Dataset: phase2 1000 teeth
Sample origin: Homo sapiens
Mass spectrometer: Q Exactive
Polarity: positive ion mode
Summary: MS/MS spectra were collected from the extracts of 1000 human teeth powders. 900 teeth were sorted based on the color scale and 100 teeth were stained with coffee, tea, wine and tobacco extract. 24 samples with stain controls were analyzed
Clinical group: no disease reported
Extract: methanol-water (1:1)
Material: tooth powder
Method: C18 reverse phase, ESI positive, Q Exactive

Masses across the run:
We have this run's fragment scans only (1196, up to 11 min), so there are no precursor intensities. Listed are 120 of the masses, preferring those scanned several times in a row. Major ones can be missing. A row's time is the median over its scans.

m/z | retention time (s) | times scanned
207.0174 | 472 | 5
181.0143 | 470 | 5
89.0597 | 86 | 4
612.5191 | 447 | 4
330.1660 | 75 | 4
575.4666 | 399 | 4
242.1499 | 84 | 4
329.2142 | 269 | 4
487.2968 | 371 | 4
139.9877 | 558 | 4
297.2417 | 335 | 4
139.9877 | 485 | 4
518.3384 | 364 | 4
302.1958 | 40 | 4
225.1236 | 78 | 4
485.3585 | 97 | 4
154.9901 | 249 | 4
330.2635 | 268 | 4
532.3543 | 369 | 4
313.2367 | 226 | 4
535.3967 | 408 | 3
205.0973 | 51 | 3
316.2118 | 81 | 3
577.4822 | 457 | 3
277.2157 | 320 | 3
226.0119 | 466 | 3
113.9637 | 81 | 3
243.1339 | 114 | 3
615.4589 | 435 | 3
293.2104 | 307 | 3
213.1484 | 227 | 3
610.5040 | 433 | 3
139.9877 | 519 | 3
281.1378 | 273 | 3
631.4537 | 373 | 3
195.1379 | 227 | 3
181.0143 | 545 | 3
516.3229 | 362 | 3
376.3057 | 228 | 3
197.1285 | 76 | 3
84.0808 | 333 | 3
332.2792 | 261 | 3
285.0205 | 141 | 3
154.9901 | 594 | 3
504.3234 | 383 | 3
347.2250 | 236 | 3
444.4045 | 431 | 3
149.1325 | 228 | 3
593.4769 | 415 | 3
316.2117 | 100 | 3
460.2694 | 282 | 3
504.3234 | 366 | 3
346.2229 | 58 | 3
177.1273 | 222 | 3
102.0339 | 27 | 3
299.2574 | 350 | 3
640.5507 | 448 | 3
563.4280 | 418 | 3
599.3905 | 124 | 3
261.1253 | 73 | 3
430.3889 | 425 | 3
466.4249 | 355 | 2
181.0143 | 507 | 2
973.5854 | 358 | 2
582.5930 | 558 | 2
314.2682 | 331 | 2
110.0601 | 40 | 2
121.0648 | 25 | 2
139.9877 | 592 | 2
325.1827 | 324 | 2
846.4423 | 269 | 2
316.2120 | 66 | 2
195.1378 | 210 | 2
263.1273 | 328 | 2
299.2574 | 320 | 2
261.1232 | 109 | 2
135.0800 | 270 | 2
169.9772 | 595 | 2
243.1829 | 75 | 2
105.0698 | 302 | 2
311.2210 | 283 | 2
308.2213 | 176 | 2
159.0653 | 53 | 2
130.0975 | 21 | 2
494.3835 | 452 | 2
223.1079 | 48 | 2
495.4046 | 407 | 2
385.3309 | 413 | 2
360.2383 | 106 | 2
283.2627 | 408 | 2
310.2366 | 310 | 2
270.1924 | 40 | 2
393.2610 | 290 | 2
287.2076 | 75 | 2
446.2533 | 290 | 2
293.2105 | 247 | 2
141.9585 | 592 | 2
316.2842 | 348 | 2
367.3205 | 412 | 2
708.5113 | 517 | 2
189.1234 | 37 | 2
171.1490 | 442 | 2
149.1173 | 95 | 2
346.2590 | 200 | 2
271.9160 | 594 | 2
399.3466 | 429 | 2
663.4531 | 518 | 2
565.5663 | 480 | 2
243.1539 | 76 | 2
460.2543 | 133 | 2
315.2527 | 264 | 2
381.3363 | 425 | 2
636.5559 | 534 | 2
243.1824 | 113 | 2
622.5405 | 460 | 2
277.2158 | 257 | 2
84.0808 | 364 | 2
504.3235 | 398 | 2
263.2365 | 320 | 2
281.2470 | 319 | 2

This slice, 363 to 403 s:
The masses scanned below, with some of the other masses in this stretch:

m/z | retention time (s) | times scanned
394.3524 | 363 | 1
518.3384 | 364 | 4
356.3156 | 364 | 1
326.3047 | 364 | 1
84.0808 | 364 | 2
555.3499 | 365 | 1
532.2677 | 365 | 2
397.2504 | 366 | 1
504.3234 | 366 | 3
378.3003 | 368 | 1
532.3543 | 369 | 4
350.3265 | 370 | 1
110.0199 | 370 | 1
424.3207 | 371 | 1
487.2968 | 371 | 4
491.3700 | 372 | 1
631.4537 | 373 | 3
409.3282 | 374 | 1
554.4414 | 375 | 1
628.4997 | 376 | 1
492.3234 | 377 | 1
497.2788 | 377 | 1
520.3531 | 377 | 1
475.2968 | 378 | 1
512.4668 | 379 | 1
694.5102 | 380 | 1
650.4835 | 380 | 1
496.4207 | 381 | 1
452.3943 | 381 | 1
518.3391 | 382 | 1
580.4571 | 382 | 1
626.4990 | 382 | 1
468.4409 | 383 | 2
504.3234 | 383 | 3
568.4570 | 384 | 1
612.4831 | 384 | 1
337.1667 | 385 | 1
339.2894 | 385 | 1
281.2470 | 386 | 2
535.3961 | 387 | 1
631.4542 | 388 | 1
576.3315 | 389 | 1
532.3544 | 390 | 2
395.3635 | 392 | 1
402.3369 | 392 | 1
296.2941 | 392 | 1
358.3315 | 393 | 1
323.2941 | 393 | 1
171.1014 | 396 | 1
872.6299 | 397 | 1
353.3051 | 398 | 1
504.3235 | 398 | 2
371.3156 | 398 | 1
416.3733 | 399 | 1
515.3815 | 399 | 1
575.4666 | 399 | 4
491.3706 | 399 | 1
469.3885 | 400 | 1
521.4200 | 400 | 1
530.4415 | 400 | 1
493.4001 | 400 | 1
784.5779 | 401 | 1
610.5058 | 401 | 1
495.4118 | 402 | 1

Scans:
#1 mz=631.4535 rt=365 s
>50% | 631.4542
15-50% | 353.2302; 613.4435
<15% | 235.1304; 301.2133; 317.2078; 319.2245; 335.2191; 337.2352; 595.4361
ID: C36H64NaO7+; most likely C36H64O7 as [M+Na]+. No structure assigned. Estimated probability 0.87.
Fragment ions:
631.4542 = C36H64NaO7+ precursor
613.4435 = C36H62NaO6+ loss of H2O
353.2302 = C18H34NaO5+
337.2352 = C18H34NaO4+
335.2191 = C18H32NaO4+
319.2245 = C18H32NaO3+
317.2078 = C18H30NaO3+
301.2133 = C18H30NaO2+
235.1304 = C12H20NaO3+

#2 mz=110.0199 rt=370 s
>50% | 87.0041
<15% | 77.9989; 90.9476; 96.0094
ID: Likely inorganic or metal-containing ion. Estimated probability 0.92.

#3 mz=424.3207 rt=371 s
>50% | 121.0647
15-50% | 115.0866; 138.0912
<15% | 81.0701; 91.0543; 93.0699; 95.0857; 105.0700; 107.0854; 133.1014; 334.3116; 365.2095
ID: Ion formula C28H42NO2+; adduct and structure open. Estimated probability 1.00.
Fragment ions:
138.0912 = C8H12NO+
133.1014 = C10H13+
121.0647 = C8H9O+
107.0854 = C8H11+
105.0700 = C8H9+
95.0857 = C7H11+
93.0699 = C7H9+
91.0543 = C7H7+
81.0701 = C6H9+

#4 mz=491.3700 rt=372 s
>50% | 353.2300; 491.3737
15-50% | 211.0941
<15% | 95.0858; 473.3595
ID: Ion formula probably C28H52NaO5+. Estimated probability 0.69.
Fragment ions:
491.3737 = C28H52NaO5+ precursor
473.3595 = C28H50NaO4+ loss of H2O
353.2300 = C18H34NaO5+ loss of C10H18
211.0941 = C9H16NaO4+
95.0858 = C7H11+

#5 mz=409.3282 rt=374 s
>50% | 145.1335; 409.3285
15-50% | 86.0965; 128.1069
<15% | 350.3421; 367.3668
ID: Fragments with one fitting formula: 145.1335 C7H17N2O+, 128.1069 C7H14NO+, 86.0965 C5H12N+. Commonly read as 86.0965 (leucine or isoleucine immonium), though other structures fit. Formula candidates: C21H41N6O2+ 0.18.

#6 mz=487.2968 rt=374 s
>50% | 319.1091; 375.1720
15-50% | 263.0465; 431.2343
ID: Tentatively CC(C)(C)c1cc2c(c(C(C)(C)C)c1)OP(=O)(O)Oc1c(cc(C(C)(C)C)cc1C(C)(C)C)C2 (C29H43O4P, [M+H]+). Estimated probability 0.54. Class: Organic phosphoric acids and derivatives.
Candidates for C29H43O4P [M+H]+, with the chance of each:
CC(C)(C)c1cc2c(c(C(C)(C)C)c1)OP(=O)(O)Oc1c(cc(C(C)(C)C)cc1C(C)(C)C)C2, p=0.54
CC(C)(C)c1ccc2c(C(C)(C)C)c1Cc1c(C(C)(C)C)ccc(c1C(C)(C)C)OP(=O)(O)O2, p=0.04
COP1(=O)Oc2c(cc(C(C)(C)C)cc2C(C)(C)C)-c2cc(C(C)(C)C)cc(C(C)(C)C)c2O1, p=0.04
CC(C)(C)c1cc2c(c(C(C)(C)C)c1)Cc1c(cc(C(C)(C)C)cc1C(C)(C)C)OP(=O)(O)O2, p=0.04
not listed, p=0.34
Fragment ions:
431.2343 = C25H36O4P+ loss of C4H8
375.1720 = C21H28O4P+ loss of C8H16
319.1091 = C17H20O4P+ loss of C12H24
263.0465 = C13H12O4P+

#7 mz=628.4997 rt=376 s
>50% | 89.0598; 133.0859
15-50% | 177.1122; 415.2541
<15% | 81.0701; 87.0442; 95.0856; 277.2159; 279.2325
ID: [M+NH4]+ of C32H66O10; a weak lead is CCCCCCCCCCCCCCOCCOCCOCCOCCOCCOCCOCCOCCOCCO or something close to it. Estimated probability 0.64. Class: Organooxygen compounds.
Fragment ions:
415.2541 = C18H39O10+
279.2325 = C18H31O2+
277.2159 = C18H29O2+
177.1122 = C8H17O4+
133.0859 = C6H13O3+
95.0856 = C7H11+
89.0598 = C4H9O2+
87.0442 = C4H7O2+
81.0701 = C6H9+

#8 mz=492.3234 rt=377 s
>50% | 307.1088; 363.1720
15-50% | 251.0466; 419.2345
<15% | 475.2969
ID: Tentatively bis(2,4-ditert-butylphenyl) hydrogen phosphate, CC(C)(C)c1ccc(OP(=O)(O)Oc2ccc(C(C)(C)C)cc2C(C)(C)C)c(C(C)(C)C)c1 (C28H43O4P, [M+NH4]+). Estimated probability 0.64. Class: Organic phosphoric acids and derivatives.
Candidates for C28H43O4P [M+NH4]+, with the chance of each:
bis(2,4-ditert-butylphenyl) hydrogen phosphate, CC(C)(C)c1ccc(OP(=O)(O)Oc2ccc(C(C)(C)C)cc2C(C)(C)C)c(C(C)(C)C)c1, p=0.64
bis(2,6-ditert-butylphenyl) hydrogen phosphate, CC(C)(C)c1cccc(C(C)(C)C)c1OP(=O)(O)Oc1c(C(C)(C)C)cccc1C(C)(C)C, p=0.04
bis(3,5-ditert-butylphenyl) hydrogen phosphate, CC(C)(C)c1cc(OP(=O)(O)Oc2cc(C(C)(C)C)cc(C(C)(C)C)c2)cc(C(C)(C)C)c1, p=0.03
not listed, p=0.29
Fragment ions:
475.2969 = C28H44O4P+ loss of NH3
419.2345 = C24H36O4P+ loss of C4H11N
363.1720 = C20H28O4P+ loss of C8H19N
307.1088 = C16H20O4P+ loss of C12H27N
251.0466 = C12H12O4P+

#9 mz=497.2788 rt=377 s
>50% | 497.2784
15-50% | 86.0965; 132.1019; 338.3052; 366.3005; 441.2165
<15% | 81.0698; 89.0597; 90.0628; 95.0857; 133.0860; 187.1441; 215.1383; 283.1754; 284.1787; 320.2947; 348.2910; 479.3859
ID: Elutes with scan 8, and together they fit one molecule, C28H43O4P, as [M+NH4]+ there and [M+Na]+ here. From this scan alone: Neutral losses: C4H8 to 441.2165. Fragments with one fitting formula: 133.0860 C6H13O3+, 132.1019 C6H14NO2+, 95.0857 C7H11+, 89.0597 C4H9O2+, 86.0965 C5H12N+, 81.0698 C6H9+. Commonly read as 89.0597 (polyethylene glycol unit), 86.0965 (leucine or isoleucine immonium), though other structures fit. Formula candidates: C24H41N4O5S+ 0.11.

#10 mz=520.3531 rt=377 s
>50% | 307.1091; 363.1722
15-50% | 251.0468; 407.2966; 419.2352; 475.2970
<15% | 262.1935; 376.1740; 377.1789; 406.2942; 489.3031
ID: Likely bis(2,4-ditert-butylphenyl) ethyl phosphate, CCOP(=O)(Oc1ccc(C(C)(C)C)cc1C(C)(C)C)Oc1ccc(C(C)(C)C)cc1C(C)(C)C (C30H47O4P, [M+NH4]+). Estimated probability 0.73.
Candidates for C30H47O4P [M+NH4]+, with the chance of each:
bis(2,4-ditert-butylphenyl) ethyl phosphate, CCOP(=O)(Oc1ccc(C(C)(C)C)cc1C(C)(C)C)Oc1ccc(C(C)(C)C)cc1C(C)(C)C, p=0.73
not listed, p=0.27
Fragment ions:
475.2970 = C28H44O4P+ loss of C2H7N
419.2352 = C24H36O4P+ loss of C6H15N
363.1722 = C20H28O4P+ loss of C10H23N
307.1091 = C16H20O4P+
251.0468 = C12H12O4P+

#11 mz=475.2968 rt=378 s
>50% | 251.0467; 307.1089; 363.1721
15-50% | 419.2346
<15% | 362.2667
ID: Comes out with scan 8, and the two masses fit one molecule, C28H43O4P, as [M+NH4]+ there and [M+H]+ here. Tentatively bis(2,4-ditert-butylphenyl) hydrogen phosphate, CC(C)(C)c1ccc(OP(=O)(O)Oc2ccc(C(C)(C)C)cc2C(C)(C)C)c(C(C)(C)C)c1 (C28H43O4P, [M+H]+). Estimated probability 0.51. Class: Organic phosphoric acids and derivatives.
Candidates for C28H43O4P [M+H]+, with the chance of each:
bis(2,4-ditert-butylphenyl) hydrogen phosphate, CC(C)(C)c1ccc(OP(=O)(O)Oc2ccc(C(C)(C)C)cc2C(C)(C)C)c(C(C)(C)C)c1, p=0.51
not listed, p=0.49
Fragment ions:
419.2346 = C24H36O4P+ loss of C4H8
363.1721 = C20H28O4P+ loss of C8H16
307.1089 = C16H20O4P+ loss of C12H24
251.0467 = C12H12O4P+

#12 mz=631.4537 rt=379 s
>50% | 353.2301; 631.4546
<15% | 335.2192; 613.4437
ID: C36H64NaO7+; most likely C36H64O7 as [M+Na]+. No structure assigned. Estimated probability 0.72.
Fragment ions:
631.4546 = C36H64NaO7+ precursor
613.4437 = C36H62NaO6+ loss of H2O
353.2301 = C18H34NaO5+
335.2192 = C18H32NaO4+

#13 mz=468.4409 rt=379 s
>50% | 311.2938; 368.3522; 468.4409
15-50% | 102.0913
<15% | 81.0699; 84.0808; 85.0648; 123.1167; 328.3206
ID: Likely CCCCCCCCCCCCCCCCCC(=O)OCCN1C(C)(C)CC(O)CC1(C)C or a close isomer (C29H57NO3, [M+H]+). Estimated probability 0.71. Class: Fatty Acyls.
Fragment ions:
468.4409 = C29H58NO3+ precursor
368.3522 = C23H46NO2+ loss of C6H12O
328.3206 = C20H42NO2+ loss of C9H16O
311.2938 = C20H39O2+ loss of C9H19NO
123.1167 = C9H15+
102.0913 = C5H12NO+
85.0648 = C5H9O+
84.0808 = C5H10N+
81.0699 = C6H9+

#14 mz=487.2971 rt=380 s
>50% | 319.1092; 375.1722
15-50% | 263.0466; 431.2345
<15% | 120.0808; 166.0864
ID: Tentatively CC(C)(C)c1cc2c(c(C(C)(C)C)c1)OP(=O)(O)Oc1c(cc(C(C)(C)C)cc1C(C)(C)C)C2 (C29H43O4P, [M+H]+). Estimated probability 0.54. Class: Organic phosphoric acids and derivatives.
Candidates for C29H43O4P [M+H]+, with the chance of each:
CC(C)(C)c1cc2c(c(C(C)(C)C)c1)OP(=O)(O)Oc1c(cc(C(C)(C)C)cc1C(C)(C)C)C2, p=0.54
CC(C)(C)c1ccc2c(C(C)(C)C)c1Cc1c(C(C)(C)C)ccc(c1C(C)(C)C)OP(=O)(O)O2, p=0.04
COP1(=O)Oc2c(cc(C(C)(C)C)cc2C(C)(C)C)-c2cc(C(C)(C)C)cc(C(C)(C)C)c2O1, p=0.04
CC(C)(C)c1cc2c(c(C(C)(C)C)c1)Cc1c(cc(C(C)(C)C)cc1C(C)(C)C)OP(=O)(O)O2, p=0.04
not listed, p=0.34
Fragment ions:
431.2345 = C25H36O4P+ loss of C4H8
375.1722 = C21H28O4P+ loss of C8H16
319.1092 = C17H20O4P+ loss of C12H24
263.0466 = C13H12O4P+

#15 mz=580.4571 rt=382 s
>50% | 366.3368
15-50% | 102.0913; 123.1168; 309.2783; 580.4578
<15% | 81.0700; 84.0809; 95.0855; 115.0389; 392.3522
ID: Ion formula probably C34H62NO6+. Estimated probability 0.88.
Fragment ions:
580.4578 = C34H62NO6+ precursor
392.3522 = C25H46NO2+ loss of C9H16O4
366.3368 = C23H44NO2+
309.2783 = C20H37O2+
123.1168 = C9H15+
115.0389 = C5H7O3+
102.0913 = C5H12NO+
95.0855 = C7H11+
84.0809 = C5H10N+
81.0700 = C6H9+

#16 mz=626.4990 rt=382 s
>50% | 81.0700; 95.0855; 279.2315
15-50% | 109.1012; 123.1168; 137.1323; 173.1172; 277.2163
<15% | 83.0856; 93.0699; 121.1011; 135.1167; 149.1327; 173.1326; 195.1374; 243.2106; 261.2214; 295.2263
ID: C36H68NO7+; most likely C36H64O7 as [M+NH4]+. No structure assigned. Estimated probability 0.93. Class: Fatty Acyls.
Fragment ions:
295.2263 = C18H31O3+
279.2315 = C18H31O2+
277.2163 = C18H29O2+
261.2214 = C18H29O+
243.2106 = C18H27+
195.1374 = C12H19O2+
173.1326 = C13H17+
173.1172 = C9H17O3+
149.1327 = C11H17+
137.1323 = C10H17+
135.1167 = C10H15+
123.1168 = C9H15+
121.1011 = C9H13+
109.1012 = C8H13+
95.0855 = C7H11+
93.0699 = C7H9+
83.0856 = C6H11+
81.0700 = C6H9+

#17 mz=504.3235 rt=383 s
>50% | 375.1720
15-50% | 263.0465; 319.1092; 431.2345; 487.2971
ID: Tentatively CC(C)(C)c1cc2c(c(C(C)(C)C)c1)OP(=O)(O)Oc1c(cc(C(C)(C)C)cc1C(C)(C)C)C2 (C29H43O4P, [M+NH4]+). Estimated probability 0.63.
Candidates for C29H43O4P [M+NH4]+, with the chance of each:
CC(C)(C)c1cc2c(c(C(C)(C)C)c1)OP(=O)(O)Oc1c(cc(C(C)(C)C)cc1C(C)(C)C)C2, p=0.63
not listed, p=0.37
Fragment ions:
487.2971 = C29H44O4P+ loss of NH3
431.2345 = C25H36O4P+ loss of C4H11N
375.1720 = C21H28O4P+ loss of C8H19N
319.1092 = C17H20O4P+ loss of C12H27N
263.0465 = C13H12O4P+

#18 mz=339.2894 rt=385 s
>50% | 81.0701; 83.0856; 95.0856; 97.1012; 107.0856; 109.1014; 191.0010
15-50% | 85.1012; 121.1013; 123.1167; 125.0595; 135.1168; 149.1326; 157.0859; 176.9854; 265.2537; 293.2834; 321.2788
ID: Ion formula C21H39O3+; adduct and structure open. Estimated probability 1.00. Class: Glycerolipids.
Fragment ions:
321.2788 = C21H37O2+ loss of H2O
293.2834 = C20H37O+ loss of CH2O2
265.2537 = C18H33O+ loss of C3H6O2
157.0859 = C8H13O3+ loss of C13H26
149.1326 = C11H17+ loss of C10H22O3
135.1168 = C10H15+
125.0595 = C7H9O2+
123.1167 = C9H15+
121.1013 = C9H13+
109.1014 = C8H13+
107.0856 = C8H11+
97.1012 = C7H13+
95.0856 = C7H11+
85.1012 = C6H13+
83.0856 = C6H11+
81.0701 = C6H9+

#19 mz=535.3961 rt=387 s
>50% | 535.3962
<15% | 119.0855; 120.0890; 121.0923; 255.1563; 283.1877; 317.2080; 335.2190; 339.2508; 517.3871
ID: Ion formula probably C30H56NaO6+. Estimated probability 0.77.
Fragment ions:
535.3962 = C30H56NaO6+ precursor
517.3871 = C30H54NaO5+ loss of H2O
339.2508 = C18H36NaO4+ loss of C12H20O2
335.2190 = C18H32NaO4+
317.2080 = C18H30NaO3+
283.1877 = C14H28NaO4+
255.1563 = C12H24NaO4+
119.0855 = C9H11+

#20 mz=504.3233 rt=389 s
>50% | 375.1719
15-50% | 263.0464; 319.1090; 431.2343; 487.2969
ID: Tentatively CC(C)(C)c1cc2c(c(C(C)(C)C)c1)OP(=O)(O)Oc1c(cc(C(C)(C)C)cc1C(C)(C)C)C2 (C29H43O4P, [M+NH4]+). Estimated probability 0.63.
Candidates for C29H43O4P [M+NH4]+, with the chance of each:
CC(C)(C)c1cc2c(c(C(C)(C)C)c1)OP(=O)(O)Oc1c(cc(C(C)(C)C)cc1C(C)(C)C)C2, p=0.63
not listed, p=0.37
Fragment ions:
487.2969 = C29H44O4P+ loss of NH3
431.2343 = C25H36O4P+ loss of C4H11N
375.1719 = C21H28O4P+ loss of C8H19N
319.1090 = C17H20O4P+ loss of C12H27N
263.0464 = C13H12O4P+

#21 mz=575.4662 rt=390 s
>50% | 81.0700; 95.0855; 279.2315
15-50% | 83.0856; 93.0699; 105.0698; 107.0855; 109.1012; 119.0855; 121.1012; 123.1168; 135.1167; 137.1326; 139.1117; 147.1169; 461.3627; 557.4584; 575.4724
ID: Ion formula probably C36H63O5+. Estimated probability 0.78.
Fragment ions:
575.4724 = C36H63O5+ precursor
557.4584 = C36H61O4+ loss of H2O
461.3627 = C29H49O4+ loss of C7H14O
279.2315 = C18H31O2+
147.1169 = C11H15+
139.1117 = C9H15O+
137.1326 = C10H17+
135.1167 = C10H15+
123.1168 = C9H15+
121.1012 = C9H13+
119.0855 = C9H11+
109.1012 = C8H13+
107.0855 = C8H11+
105.0698 = C8H9+
95.0855 = C7H11+
93.0699 = C7H9+
83.0856 = C6H11+
81.0700 = C6H9+

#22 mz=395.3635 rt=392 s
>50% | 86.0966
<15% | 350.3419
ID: Ion formula C24H47N2O2+; adduct and structure open. Estimated probability 0.94. Class: Carboxylic acids and derivatives.
Fragment ions:
350.3419 = C23H44NO+ loss of CH3NO
86.0966 = C5H12N+

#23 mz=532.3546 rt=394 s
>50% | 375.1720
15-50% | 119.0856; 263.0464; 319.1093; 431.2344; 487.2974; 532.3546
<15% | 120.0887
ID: Ion formula probably C31H48NO6+. What was isolated is the M+2 isotope of that ion.

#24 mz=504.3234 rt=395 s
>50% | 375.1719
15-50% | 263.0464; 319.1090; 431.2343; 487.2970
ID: Tentatively CC(C)(C)c1cc2c(c(C(C)(C)C)c1)OP(=O)(O)Oc1c(cc(C(C)(C)C)cc1C(C)(C)C)C2 (C29H43O4P, [M+NH4]+). Estimated probability 0.63.
Candidates for C29H43O4P [M+NH4]+, with the chance of each:
CC(C)(C)c1cc2c(c(C(C)(C)C)c1)OP(=O)(O)Oc1c(cc(C(C)(C)C)cc1C(C)(C)C)C2, p=0.63
not listed, p=0.37
Fragment ions:
487.2970 = C29H44O4P+ loss of NH3
431.2343 = C25H36O4P+ loss of C4H11N
375.1719 = C21H28O4P+ loss of C8H19N
319.1090 = C17H20O4P+ loss of C12H27N
263.0464 = C13H12O4P+

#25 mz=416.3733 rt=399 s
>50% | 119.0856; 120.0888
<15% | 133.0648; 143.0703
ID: Ion formula probably C24H50NO4+. This scan alone may not settle the call. Estimated probability 0.83.
Candidates for C24H46O4 [M+NH4]+, with the chance of each:
Dilauroyl peroxide, CCCCCCCCCCCC(=O)OOC(=O)CCCCCCCCCCC, p=0.18
9-oxo-9-pentadecan-7-yloxynonanoic acid, CCCCCCCCC(CCCCCC)OC(=O)CCCCCCCC(=O)O, p=0.07
9-oxo-9-pentadecan-8-yloxynonanoic acid, CCCCCCCC(CCCCCCC)OC(=O)CCCCCCCC(=O)O, p=0.07
not listed, p=0.68
Fragment ions:
143.0703 = C7H11O3+
133.0648 = C9H9O+
119.0856 = C9H11+

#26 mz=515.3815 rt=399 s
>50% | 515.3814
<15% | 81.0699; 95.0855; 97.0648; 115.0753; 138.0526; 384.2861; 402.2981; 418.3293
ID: Ion formula probably C29H52N2NaO4+. Estimated probability 0.83.
Fragment ions:
515.3814 = C29H52N2NaO4+ precursor
418.3293 = C24H45NNaO3+ loss of C5H7NO
402.2981 = C23H41NNaO3+ loss of C6H11NO
384.2861 = C23H39NNaO2+ loss of C6H13NO2
138.0526 = C5H9NNaO2+
115.0753 = C6H11O2+
97.0648 = C6H9O+
95.0855 = C7H11+
81.0699 = C6H9+

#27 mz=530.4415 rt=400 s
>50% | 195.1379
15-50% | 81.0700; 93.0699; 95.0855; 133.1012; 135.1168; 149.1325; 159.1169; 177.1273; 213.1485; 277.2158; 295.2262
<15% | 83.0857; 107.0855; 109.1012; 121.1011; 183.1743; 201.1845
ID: C30H60NO6+; most likely C30H56O6 as [M+NH4]+. No structure assigned. Estimated probability 0.96.
Fragment ions:
277.2158 = C18H29O2+
213.1485 = C12H21O3+
201.1845 = C12H25O2+
195.1379 = C12H19O2+
183.1743 = C12H23O+
177.1273 = C12H17O+
159.1169 = C12H15+
149.1325 = C11H17+
135.1168 = C10H15+
133.1012 = C10H13+
121.1011 = C9H13+
109.1012 = C8H13+
107.0855 = C8H11+
95.0855 = C7H11+
93.0699 = C7H9+
83.0857 = C6H11+
81.0700 = C6H9+

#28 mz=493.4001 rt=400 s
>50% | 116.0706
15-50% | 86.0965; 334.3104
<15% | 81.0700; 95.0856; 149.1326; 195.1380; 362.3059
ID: C29H53N2O4+; most likely C29H52N2O4 as [M+H]+. No structure assigned. Estimated probability 0.92.
Fragment ions:
362.3059 = C23H40NO2+ loss of C6H13NO2
334.3104 = C22H40NO+ loss of C7H13NO3
195.1380 = C12H19O2+
149.1326 = C11H17+
116.0706 = C5H10NO2+
95.0856 = C7H11+
86.0965 = C5H12N+
81.0700 = C6H9+

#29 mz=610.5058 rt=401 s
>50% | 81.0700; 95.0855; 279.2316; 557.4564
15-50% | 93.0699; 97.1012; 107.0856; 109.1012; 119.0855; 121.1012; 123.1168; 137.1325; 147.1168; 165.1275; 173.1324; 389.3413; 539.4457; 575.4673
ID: A weak lead: FA 36:4;O4, C36H64O6, [M+NH4]+. Estimated probability 0.50.
Fragment ions:
575.4673 = C36H63O5+ loss of H2O + NH3
557.4564 = C36H61O4+ loss of 2 H2O + NH3
539.4457 = C36H59O3+
389.3413 = C26H45O2+
279.2316 = C18H31O2+
173.1324 = C13H17+
165.1275 = C11H17O+
147.1168 = C11H15+
137.1325 = C10H17+
123.1168 = C9H15+
121.1012 = C9H13+
119.0855 = C9H11+
109.1012 = C8H13+
107.0856 = C8H11+
97.1012 = C7H13+
95.0855 = C7H11+
93.0699 = C7H9+
81.0700 = C6H9+

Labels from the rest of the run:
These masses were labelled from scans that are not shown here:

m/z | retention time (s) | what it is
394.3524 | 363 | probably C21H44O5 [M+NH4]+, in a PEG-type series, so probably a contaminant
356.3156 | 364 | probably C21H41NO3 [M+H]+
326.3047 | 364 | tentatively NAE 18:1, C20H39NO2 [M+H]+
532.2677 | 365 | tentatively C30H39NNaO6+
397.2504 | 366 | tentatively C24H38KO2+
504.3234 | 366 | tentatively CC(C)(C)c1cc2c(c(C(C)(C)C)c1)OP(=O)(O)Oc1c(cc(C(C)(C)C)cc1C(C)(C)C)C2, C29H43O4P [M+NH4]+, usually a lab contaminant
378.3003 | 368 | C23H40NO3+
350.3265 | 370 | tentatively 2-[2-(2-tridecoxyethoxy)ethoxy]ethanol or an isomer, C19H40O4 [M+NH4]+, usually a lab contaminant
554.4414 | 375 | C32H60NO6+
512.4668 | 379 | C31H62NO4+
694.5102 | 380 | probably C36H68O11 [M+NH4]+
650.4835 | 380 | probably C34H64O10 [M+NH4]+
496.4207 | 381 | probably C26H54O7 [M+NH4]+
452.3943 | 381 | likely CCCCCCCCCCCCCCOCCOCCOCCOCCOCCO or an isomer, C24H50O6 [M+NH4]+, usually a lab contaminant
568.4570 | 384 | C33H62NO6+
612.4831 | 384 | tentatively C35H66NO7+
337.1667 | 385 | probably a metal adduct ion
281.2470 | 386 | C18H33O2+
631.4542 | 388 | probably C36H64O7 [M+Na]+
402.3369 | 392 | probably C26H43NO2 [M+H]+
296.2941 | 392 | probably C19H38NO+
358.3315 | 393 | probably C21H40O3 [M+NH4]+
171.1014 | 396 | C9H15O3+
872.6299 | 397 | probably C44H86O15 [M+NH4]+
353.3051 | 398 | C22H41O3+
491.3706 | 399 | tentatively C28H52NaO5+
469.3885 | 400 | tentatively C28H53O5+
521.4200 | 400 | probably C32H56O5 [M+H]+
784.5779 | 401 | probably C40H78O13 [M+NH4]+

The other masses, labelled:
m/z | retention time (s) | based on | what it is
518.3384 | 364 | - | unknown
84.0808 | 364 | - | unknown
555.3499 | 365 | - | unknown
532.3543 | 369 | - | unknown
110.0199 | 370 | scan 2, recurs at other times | probably an inorganic or metal-containing ion (perhaps background, or a peak's tail)
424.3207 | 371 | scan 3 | C28H42NO2+
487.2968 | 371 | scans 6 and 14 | tentatively CC(C)(C)c1cc2c(c(C(C)(C)C)c1)OP(=O)(O)Oc1c(cc(C(C)(C)C)cc1C(C)(C)C)C2, C29H43O4P [M+H]+, usually a lab contaminant
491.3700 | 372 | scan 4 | tentatively C28H52NaO5+
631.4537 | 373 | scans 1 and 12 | probably C36H64O7 [M+Na]+
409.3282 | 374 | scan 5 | unknown
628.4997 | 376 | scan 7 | tentatively CCCCCCCCCCCCCCOCCOCCOCCOCCOCCOCCOCCOCCOCCO or an isomer, C32H66O10 [M+NH4]+, usually a lab contaminant
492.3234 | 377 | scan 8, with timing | probably [M+NH4]+ of the molecule that gives 475.2968 (C28H43O4P), usually a lab contaminant
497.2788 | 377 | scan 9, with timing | probably [M+Na]+ of the molecule that gives 475.2968 (C28H43O4P), usually a lab contaminant
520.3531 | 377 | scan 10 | likely bis(2,4-ditert-butylphenyl) ethyl phosphate, C30H47O4P [M+NH4]+, usually a lab contaminant
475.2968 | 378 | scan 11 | tentatively bis(2,4-ditert-butylphenyl) hydrogen phosphate, C28H43O4P [M+H]+, usually a lab contaminant
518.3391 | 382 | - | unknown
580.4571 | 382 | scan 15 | tentatively C34H62NO6+
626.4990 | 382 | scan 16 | probably C36H64O7 [M+NH4]+
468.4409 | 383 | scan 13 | likely CCCCCCCCCCCCCCCCCC(=O)OCCN1C(C)(C)CC(O)CC1(C)C or an isomer, C29H57NO3 [M+H]+, usually a lab contaminant
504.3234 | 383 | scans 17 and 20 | tentatively CC(C)(C)c1cc2c(c(C(C)(C)C)c1)OP(=O)(O)Oc1c(cc(C(C)(C)C)cc1C(C)(C)C)C2, C29H43O4P [M+NH4]+, usually a lab contaminant
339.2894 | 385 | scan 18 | C21H39O3+
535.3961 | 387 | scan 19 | tentatively C30H56NaO6+
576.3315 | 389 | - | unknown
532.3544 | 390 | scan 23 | perhaps an isotope peak of C31H48NO6+
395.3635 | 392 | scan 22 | C24H47N2O2+
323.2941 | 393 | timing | probably [M+H-H2O]+ of the molecule that gives 358.3315 (C21H40O3)
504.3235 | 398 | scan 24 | tentatively CC(C)(C)c1cc2c(c(C(C)(C)C)c1)OP(=O)(O)Oc1c(cc(C(C)(C)C)cc1C(C)(C)C)C2, C29H43O4P [M+NH4]+, usually a lab contaminant
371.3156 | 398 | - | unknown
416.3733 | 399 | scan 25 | tentatively C24H50NO4+
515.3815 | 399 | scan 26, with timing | probably [M+Na]+ of the molecule that gives 493.4001 (C29H52N2O4)
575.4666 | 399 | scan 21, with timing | probably [M+H-H2O]+ of the molecule that gives 610.5058 (tentatively FA 36:4;O4)
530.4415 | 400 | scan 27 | probably C30H56O6 [M+NH4]+
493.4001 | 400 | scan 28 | probably C29H52N2O4 [M+H]+
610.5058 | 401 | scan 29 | tentatively FA 36:4;O4, C36H64O6 [M+NH4]+
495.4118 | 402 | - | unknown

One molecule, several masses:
- At 378 s, 3 masses probably come from one molecule, tentatively bis(2,4-ditert-butylphenyl) hydrogen phosphate (C28H43O4P), usually a lab contaminant: 475.2968 [M+H]+, 497.2788 [M+Na]+ and 492.3234 [M+NH4]+.
- At 393 s, 2 masses probably come from one molecule, C21H40O3: 358.3315 [M+NH4]+ and 323.2941 [M+H-H2O]+.
- At 400 s, 2 masses probably come from one molecule, C29H52N2O4: 493.4001 [M+H]+ and 515.3815 [M+Na]+.
- At 401 s, 2 masses probably come from one molecule, tentatively FA 36:4;O4 (C36H64O6): 610.5058 [M+NH4]+ and 575.4666 [M+H-H2O]+.